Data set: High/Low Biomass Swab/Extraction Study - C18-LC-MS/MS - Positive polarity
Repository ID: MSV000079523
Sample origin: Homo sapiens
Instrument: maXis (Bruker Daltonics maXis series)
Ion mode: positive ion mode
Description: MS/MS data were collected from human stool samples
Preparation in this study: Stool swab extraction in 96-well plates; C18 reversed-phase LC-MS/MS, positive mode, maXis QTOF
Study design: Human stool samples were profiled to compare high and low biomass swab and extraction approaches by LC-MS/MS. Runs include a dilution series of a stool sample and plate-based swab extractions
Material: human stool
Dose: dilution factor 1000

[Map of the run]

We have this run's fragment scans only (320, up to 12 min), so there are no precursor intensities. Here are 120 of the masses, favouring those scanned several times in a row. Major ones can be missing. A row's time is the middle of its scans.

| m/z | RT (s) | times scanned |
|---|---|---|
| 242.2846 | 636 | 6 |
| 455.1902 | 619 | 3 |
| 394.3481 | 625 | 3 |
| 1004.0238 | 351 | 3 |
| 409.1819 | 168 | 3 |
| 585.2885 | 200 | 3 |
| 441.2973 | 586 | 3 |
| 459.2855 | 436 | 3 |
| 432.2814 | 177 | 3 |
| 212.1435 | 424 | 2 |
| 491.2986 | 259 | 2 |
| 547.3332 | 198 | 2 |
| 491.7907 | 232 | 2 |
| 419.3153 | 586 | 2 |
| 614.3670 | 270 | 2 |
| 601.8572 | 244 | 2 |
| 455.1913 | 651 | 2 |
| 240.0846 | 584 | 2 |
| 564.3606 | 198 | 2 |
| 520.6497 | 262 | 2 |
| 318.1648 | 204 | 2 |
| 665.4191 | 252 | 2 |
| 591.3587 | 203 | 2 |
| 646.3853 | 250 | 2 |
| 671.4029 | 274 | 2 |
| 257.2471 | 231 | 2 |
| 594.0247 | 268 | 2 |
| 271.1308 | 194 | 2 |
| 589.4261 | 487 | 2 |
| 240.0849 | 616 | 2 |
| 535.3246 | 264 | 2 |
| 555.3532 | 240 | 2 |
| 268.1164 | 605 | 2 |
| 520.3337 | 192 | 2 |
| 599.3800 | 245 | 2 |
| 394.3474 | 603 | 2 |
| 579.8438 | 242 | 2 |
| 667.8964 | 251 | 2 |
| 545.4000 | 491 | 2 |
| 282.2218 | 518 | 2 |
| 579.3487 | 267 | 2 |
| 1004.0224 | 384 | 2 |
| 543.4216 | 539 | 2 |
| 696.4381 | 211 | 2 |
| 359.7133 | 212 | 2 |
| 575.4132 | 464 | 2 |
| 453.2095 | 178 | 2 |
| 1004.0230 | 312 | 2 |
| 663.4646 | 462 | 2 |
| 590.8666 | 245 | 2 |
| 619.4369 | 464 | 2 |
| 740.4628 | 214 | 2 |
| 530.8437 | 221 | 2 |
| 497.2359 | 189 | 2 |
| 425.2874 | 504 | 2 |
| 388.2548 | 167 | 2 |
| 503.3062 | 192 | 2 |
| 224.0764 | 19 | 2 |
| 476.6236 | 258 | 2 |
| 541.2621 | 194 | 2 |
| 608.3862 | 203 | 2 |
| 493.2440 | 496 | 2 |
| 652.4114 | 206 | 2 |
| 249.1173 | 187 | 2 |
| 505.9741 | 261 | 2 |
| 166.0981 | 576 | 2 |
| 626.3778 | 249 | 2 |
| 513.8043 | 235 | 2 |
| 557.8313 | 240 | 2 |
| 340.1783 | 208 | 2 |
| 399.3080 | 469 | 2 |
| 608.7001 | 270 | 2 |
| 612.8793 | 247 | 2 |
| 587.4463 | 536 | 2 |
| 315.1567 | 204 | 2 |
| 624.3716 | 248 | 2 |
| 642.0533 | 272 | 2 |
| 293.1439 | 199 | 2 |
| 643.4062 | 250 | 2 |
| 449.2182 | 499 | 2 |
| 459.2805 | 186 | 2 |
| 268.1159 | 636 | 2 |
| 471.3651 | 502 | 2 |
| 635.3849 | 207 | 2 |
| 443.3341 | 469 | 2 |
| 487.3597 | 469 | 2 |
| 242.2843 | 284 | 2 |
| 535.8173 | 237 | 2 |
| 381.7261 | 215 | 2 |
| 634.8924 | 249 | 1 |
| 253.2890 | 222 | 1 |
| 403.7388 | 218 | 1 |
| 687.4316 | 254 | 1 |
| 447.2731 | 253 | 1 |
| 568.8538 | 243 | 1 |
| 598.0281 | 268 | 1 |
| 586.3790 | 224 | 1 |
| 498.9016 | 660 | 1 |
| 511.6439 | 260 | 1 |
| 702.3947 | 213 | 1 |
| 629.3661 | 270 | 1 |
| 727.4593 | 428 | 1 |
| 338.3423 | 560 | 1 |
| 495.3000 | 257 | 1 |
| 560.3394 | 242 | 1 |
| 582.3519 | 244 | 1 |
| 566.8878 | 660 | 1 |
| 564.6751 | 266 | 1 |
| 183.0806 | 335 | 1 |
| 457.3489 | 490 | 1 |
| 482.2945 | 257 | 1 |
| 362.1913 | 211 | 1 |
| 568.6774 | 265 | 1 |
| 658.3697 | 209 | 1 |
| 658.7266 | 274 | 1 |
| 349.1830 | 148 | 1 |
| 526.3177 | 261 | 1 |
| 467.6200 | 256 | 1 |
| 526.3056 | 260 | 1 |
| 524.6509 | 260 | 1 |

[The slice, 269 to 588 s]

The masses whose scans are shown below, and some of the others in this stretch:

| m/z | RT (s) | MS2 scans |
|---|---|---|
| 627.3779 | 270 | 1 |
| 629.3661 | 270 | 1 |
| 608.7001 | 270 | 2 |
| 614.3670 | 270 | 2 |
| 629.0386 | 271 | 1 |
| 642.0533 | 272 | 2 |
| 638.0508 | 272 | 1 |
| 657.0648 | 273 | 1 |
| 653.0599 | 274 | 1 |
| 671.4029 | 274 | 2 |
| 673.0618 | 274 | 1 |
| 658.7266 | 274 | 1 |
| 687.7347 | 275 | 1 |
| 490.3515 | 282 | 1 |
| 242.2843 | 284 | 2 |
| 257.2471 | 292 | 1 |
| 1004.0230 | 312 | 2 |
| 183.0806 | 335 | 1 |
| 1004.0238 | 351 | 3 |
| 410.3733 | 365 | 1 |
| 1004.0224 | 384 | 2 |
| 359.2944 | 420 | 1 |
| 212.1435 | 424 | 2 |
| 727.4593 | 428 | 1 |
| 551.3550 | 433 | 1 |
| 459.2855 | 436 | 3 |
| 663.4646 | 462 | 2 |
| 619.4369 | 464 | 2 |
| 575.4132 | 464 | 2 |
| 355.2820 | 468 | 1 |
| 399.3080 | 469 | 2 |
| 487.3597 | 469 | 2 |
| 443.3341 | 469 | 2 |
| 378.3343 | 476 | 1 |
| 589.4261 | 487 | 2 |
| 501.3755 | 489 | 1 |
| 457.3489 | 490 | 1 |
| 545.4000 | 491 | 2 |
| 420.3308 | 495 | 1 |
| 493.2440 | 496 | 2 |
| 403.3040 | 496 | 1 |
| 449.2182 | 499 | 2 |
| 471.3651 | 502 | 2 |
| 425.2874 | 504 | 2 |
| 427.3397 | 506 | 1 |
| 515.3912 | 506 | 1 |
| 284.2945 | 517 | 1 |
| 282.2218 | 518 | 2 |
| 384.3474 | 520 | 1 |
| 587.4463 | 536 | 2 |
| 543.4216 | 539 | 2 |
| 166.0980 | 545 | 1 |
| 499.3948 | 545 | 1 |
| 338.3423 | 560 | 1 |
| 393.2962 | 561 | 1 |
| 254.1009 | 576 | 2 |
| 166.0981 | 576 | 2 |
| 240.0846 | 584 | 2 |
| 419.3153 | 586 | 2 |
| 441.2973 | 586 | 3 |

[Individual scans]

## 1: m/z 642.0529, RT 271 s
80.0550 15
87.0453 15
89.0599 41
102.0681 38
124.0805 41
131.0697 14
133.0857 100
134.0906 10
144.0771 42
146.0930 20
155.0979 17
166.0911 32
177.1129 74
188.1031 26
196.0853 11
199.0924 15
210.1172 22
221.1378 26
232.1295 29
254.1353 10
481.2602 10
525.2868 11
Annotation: By mass alone: 89.0599 C4H9O2+, 87.0453 C4H7O2+. Often a marker: 89.0599 (polyethylene glycol unit); isomers are possible.

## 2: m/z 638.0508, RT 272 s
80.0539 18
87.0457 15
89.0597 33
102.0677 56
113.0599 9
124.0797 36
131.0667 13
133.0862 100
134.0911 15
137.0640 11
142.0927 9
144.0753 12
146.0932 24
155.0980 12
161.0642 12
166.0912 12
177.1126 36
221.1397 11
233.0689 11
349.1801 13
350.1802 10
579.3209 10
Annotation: By mass alone: 89.0597 C4H9O2+. Often a marker: 89.0597 (polyethylene glycol unit); isomers are possible.

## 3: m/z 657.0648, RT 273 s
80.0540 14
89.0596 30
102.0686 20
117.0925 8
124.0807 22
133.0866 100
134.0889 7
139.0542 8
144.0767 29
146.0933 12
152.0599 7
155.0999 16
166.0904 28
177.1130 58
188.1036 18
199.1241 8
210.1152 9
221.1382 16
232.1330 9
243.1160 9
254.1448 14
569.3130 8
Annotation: By mass alone: 117.0925 C6H13O2+, 89.0596 C4H9O2+. Often a marker: 89.0596 (polyethylene glycol unit); isomers are possible.

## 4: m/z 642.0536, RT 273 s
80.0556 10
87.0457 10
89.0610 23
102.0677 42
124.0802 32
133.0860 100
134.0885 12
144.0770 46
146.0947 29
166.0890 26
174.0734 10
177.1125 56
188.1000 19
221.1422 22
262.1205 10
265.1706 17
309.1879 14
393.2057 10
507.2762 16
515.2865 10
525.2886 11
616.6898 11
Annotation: By mass alone: 89.0610 C4H9O2+, 87.0457 C4H7O2+. Often a marker: 89.0610 (polyethylene glycol unit); isomers are possible.

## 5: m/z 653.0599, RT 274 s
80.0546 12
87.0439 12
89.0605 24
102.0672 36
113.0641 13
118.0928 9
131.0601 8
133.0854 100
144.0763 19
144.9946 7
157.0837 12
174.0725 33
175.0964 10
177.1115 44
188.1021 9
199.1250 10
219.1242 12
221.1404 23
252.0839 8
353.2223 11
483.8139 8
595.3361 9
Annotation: By mass alone: 89.0605 C4H9O2+, 87.0439 C4H7O2+. Often a marker: 89.0605 (polyethylene glycol unit); isomers are possible.

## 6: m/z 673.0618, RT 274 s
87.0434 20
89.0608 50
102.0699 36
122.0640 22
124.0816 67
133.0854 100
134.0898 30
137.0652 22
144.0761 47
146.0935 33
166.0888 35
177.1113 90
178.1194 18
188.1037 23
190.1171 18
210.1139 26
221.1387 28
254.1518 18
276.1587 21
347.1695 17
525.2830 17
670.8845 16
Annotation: By mass alone: 89.0608 C4H9O2+, 87.0434 C4H7O2+. Often a marker: 89.0608 (polyethylene glycol unit); isomers are possible.

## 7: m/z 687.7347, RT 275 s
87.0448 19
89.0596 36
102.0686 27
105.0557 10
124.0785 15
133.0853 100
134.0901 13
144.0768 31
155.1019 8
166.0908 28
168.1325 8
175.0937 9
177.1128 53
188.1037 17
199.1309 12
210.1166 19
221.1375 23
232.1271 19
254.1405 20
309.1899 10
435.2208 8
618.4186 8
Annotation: By mass alone: 89.0596 C4H9O2+, 87.0448 C4H7O2+. Often a marker: 89.0596 (polyethylene glycol unit); isomers are possible.

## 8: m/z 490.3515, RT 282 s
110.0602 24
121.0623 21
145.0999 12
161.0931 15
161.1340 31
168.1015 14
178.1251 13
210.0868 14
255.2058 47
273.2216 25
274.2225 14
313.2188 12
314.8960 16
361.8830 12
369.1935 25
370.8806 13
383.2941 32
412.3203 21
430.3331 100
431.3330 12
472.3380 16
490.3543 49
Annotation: Precursor loses H2O to 472.3380, C2H4O2 to 430.3331. Composition C29H48NO5+; not identified further. This scan alone may not settle the call.

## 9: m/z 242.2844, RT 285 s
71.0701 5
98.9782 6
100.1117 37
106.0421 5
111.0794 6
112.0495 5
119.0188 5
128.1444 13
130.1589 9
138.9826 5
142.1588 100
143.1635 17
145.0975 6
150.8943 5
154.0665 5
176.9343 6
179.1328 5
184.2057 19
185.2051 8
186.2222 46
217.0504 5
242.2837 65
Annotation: Precursor loses C4H8 to 186.2222. Composition C16H36N+; not identified further. Likely class: Organonitrogen compounds. This scan alone may not settle the call.

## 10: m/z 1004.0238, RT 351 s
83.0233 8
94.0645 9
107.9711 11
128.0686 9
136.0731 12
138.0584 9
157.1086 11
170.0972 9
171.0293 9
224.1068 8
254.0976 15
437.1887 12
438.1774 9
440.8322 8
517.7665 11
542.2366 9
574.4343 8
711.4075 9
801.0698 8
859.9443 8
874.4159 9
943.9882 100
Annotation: By mass alone: 170.0972 C12H12N+, 83.0233 C3H3N2O+.

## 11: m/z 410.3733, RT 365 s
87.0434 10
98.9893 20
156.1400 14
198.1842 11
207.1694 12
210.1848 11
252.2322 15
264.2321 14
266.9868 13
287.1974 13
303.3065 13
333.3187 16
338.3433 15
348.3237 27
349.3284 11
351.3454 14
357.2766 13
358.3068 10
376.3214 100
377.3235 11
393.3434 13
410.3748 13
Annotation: By mass alone: 156.1400 C9H18NO+, 87.0434 C4H7O2+. Formula candidates: C24H48N3O2+, score 0.60. The first would be C24H47N3O2 as [M+H]+.

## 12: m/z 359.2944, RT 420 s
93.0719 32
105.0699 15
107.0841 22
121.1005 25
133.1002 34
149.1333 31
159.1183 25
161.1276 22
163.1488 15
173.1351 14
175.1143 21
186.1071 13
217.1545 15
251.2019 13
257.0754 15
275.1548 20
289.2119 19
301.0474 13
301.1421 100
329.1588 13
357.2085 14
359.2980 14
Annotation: Composition C24H39O2+; not identified further. This scan alone may not settle the call. Much of the strong signal is not assigned to this ion.

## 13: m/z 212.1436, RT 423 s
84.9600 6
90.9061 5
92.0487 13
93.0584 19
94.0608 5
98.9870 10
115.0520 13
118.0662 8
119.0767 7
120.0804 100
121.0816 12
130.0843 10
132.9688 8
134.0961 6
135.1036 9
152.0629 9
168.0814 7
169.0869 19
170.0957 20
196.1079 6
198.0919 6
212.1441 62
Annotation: Precursor loses C3H6 to 170.0957. Assigned product ions: 170.0957 C12H12N+, 120.0804 C8H10N+, 92.0487 C6H6N+. C15H18N+; most likely C15H17N as [M+H]+. No structure assigned.
Structure candidates for C15H17N [M+H]+, most likely first: N-phenyl-4-propan-2-ylaniline, CC(C)c1ccc(Nc2ccccc2)cc1, p=34%; N-phenyl-3-propan-2-ylaniline, CC(C)c1cccc(Nc2ccccc2)c1, p=4%; not listed, p=62%

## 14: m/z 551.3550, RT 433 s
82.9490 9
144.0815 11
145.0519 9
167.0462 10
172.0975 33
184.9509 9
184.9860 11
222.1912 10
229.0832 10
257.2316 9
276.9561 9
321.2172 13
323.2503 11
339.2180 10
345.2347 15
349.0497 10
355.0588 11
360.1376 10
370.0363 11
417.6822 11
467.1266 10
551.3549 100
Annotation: By mass alone: 144.0815 C10H10N+.

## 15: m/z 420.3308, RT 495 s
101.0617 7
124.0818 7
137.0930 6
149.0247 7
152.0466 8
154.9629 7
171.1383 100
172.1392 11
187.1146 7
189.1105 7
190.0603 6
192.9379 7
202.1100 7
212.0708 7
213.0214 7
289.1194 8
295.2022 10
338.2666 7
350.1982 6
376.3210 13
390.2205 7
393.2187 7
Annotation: Formula candidates: C22H46NO6+, score 0.19.

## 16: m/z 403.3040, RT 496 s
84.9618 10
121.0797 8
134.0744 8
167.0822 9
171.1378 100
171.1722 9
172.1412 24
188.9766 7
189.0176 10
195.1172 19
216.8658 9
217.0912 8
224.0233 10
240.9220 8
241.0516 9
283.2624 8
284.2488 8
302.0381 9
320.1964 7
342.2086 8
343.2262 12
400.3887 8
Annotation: Formula candidates: C22H43O6+, score 0.09.

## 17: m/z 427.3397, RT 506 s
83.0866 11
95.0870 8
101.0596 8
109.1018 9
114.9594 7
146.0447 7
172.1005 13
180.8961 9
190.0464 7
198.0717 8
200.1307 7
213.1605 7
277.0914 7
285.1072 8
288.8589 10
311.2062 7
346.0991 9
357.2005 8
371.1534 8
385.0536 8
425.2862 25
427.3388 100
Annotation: By mass alone: 109.1018 C8H13+, 95.0870 C7H11+, 83.0866 C6H11+.

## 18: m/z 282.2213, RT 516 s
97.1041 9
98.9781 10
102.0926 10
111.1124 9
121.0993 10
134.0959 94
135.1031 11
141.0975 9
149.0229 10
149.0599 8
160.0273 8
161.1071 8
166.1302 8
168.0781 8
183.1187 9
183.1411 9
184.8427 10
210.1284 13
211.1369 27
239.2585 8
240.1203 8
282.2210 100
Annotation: Assigned ions: 210.1284 C15H16N+, 183.1187 C14H15+, 134.0959 C9H12N+. Ion formula probably C20H28N+.
Structure candidates for C20H27N [M+H]+, most likely first: N-phenyl-4-(2,4,4-trimethylpentan-2-yl)aniline, CC(C)(C)CC(C)(C)c1ccc(Nc2ccccc2)cc1, p=23%; DBDPA, CC(C)(C)c1ccc(Nc2ccc(C(C)(C)C)cc2)cc1, p=13%; not listed, p=64%

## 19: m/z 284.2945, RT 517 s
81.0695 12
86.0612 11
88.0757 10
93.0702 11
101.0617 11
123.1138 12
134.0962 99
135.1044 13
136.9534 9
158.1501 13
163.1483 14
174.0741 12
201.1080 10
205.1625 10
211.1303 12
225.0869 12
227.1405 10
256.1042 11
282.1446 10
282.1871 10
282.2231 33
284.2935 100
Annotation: By mass alone: 88.0757 C4H10NO+, 86.0612 C4H8NO+.

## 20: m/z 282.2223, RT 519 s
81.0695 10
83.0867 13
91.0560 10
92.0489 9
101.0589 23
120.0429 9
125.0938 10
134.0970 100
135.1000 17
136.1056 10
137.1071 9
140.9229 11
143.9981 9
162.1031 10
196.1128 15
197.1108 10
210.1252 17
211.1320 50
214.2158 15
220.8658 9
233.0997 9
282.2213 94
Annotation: By mass alone: 134.0970 C9H12N+, 83.0867 C6H11+.

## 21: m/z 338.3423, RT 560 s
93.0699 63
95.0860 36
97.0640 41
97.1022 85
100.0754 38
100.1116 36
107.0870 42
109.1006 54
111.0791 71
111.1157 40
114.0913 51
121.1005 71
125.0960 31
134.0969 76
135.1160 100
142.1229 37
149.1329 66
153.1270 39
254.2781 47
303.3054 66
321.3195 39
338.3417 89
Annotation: Precursor loses H2O + NH3 to 303.3054. C22H44NO+; most likely C22H43NO as [M+H]+. No structure assigned.

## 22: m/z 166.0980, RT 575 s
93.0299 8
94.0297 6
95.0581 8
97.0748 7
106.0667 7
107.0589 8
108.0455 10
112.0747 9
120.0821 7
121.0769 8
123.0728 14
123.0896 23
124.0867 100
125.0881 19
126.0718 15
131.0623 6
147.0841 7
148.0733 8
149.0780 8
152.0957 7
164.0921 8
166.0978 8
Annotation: Precursor loses C2H2O to 124.0867. Ion formula probably C8H12N3O+.

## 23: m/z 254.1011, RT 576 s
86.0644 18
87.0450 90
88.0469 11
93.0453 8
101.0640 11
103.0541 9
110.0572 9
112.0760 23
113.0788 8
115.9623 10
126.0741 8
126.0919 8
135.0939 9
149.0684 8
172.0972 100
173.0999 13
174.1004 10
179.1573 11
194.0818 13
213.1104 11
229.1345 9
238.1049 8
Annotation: By mass alone: 87.0450 C4H7O2+. Formula candidates: C12H16NO5+, score 0.13.

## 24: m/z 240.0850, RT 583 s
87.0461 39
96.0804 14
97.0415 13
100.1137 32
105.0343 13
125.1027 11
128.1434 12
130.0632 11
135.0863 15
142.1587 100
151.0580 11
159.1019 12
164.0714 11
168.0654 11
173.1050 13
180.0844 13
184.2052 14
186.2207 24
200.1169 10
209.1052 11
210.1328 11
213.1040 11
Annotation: By mass alone: 100.1137 C6H14N+.

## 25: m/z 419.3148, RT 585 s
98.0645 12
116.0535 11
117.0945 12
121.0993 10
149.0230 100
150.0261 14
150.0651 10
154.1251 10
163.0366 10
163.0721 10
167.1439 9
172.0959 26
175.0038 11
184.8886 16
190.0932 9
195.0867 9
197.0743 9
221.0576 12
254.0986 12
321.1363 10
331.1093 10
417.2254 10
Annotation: No confident match or formula.

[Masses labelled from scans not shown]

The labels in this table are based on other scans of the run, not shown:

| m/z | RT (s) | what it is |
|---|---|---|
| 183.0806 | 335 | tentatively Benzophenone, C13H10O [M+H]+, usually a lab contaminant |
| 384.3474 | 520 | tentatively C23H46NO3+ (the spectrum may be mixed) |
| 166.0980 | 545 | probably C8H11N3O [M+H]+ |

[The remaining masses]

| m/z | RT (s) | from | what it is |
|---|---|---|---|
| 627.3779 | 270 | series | probably an ethoxylated polymer, in a series 44.026 Da apart in neutral mass |
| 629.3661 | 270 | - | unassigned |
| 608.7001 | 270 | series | probably an ethoxylated polymer, in a series 44.026 Da apart in neutral mass |
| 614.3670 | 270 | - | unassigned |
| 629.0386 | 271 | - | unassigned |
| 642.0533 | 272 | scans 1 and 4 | unassigned |
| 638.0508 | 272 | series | probably an ethoxylated polymer, in a series 44.026 Da apart in neutral mass |
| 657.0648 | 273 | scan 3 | unassigned |
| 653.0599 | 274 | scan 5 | unassigned |
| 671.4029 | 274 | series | probably an ethoxylated polymer, in a series 44.026 Da apart in neutral mass |
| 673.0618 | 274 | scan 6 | unassigned |
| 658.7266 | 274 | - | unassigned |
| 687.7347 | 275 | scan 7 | unassigned |
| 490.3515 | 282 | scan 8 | probably C29H48NO5+ |
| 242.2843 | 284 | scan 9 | probably C16H36N+ |
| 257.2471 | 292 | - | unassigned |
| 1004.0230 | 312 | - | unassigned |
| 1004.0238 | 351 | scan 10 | unassigned |
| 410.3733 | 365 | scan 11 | unassigned |
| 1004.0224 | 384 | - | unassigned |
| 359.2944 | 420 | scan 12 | probably C24H39O2+ (the spectrum may be mixed) |
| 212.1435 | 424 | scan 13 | probably C15H17N [M+H]+ |
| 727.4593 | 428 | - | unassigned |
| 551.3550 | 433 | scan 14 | unassigned |
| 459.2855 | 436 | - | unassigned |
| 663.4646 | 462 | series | probably an ethoxylated polymer, in a series 44.026 Da apart in neutral mass |
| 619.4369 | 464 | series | probably an ethoxylated polymer, in a series 44.026 Da apart in neutral mass |
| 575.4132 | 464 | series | probably an ethoxylated polymer, in a series 44.026 Da apart in neutral mass |
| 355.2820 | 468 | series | probably an ethoxylated polymer, in a series 44.026 Da apart in neutral mass |
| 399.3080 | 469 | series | probably an ethoxylated polymer, in a series 44.026 Da apart in neutral mass |
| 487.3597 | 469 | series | probably an ethoxylated polymer, in a series 44.026 Da apart in neutral mass |
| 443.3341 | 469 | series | probably an ethoxylated polymer, in a series 44.026 Da apart in neutral mass |
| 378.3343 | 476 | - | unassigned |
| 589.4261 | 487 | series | probably an ethoxylated polymer, in a series 44.026 Da apart in neutral mass |
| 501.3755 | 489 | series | probably an ethoxylated polymer, in a series 44.026 Da apart in neutral mass |
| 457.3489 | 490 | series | probably an ethoxylated polymer, in a series 44.026 Da apart in neutral mass |
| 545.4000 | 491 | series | probably an ethoxylated polymer, in a series 44.026 Da apart in neutral mass |
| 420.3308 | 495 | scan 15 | unassigned |
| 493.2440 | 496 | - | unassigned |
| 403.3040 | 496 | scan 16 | unassigned |
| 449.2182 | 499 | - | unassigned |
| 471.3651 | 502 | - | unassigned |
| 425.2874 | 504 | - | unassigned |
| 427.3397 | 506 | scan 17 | unassigned |
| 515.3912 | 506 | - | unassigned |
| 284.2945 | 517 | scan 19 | unassigned |
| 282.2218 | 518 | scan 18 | tentatively C20H28N+ |
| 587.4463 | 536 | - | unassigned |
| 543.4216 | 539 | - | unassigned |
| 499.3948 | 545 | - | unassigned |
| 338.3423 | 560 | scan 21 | probably C22H43NO [M+H]+ |
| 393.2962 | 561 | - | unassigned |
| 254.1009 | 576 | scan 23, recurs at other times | unassigned (perhaps background, or a peak's tail) |
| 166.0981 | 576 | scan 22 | tentatively C8H12N3O+ |
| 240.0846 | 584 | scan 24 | unassigned |
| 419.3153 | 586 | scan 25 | unassigned |
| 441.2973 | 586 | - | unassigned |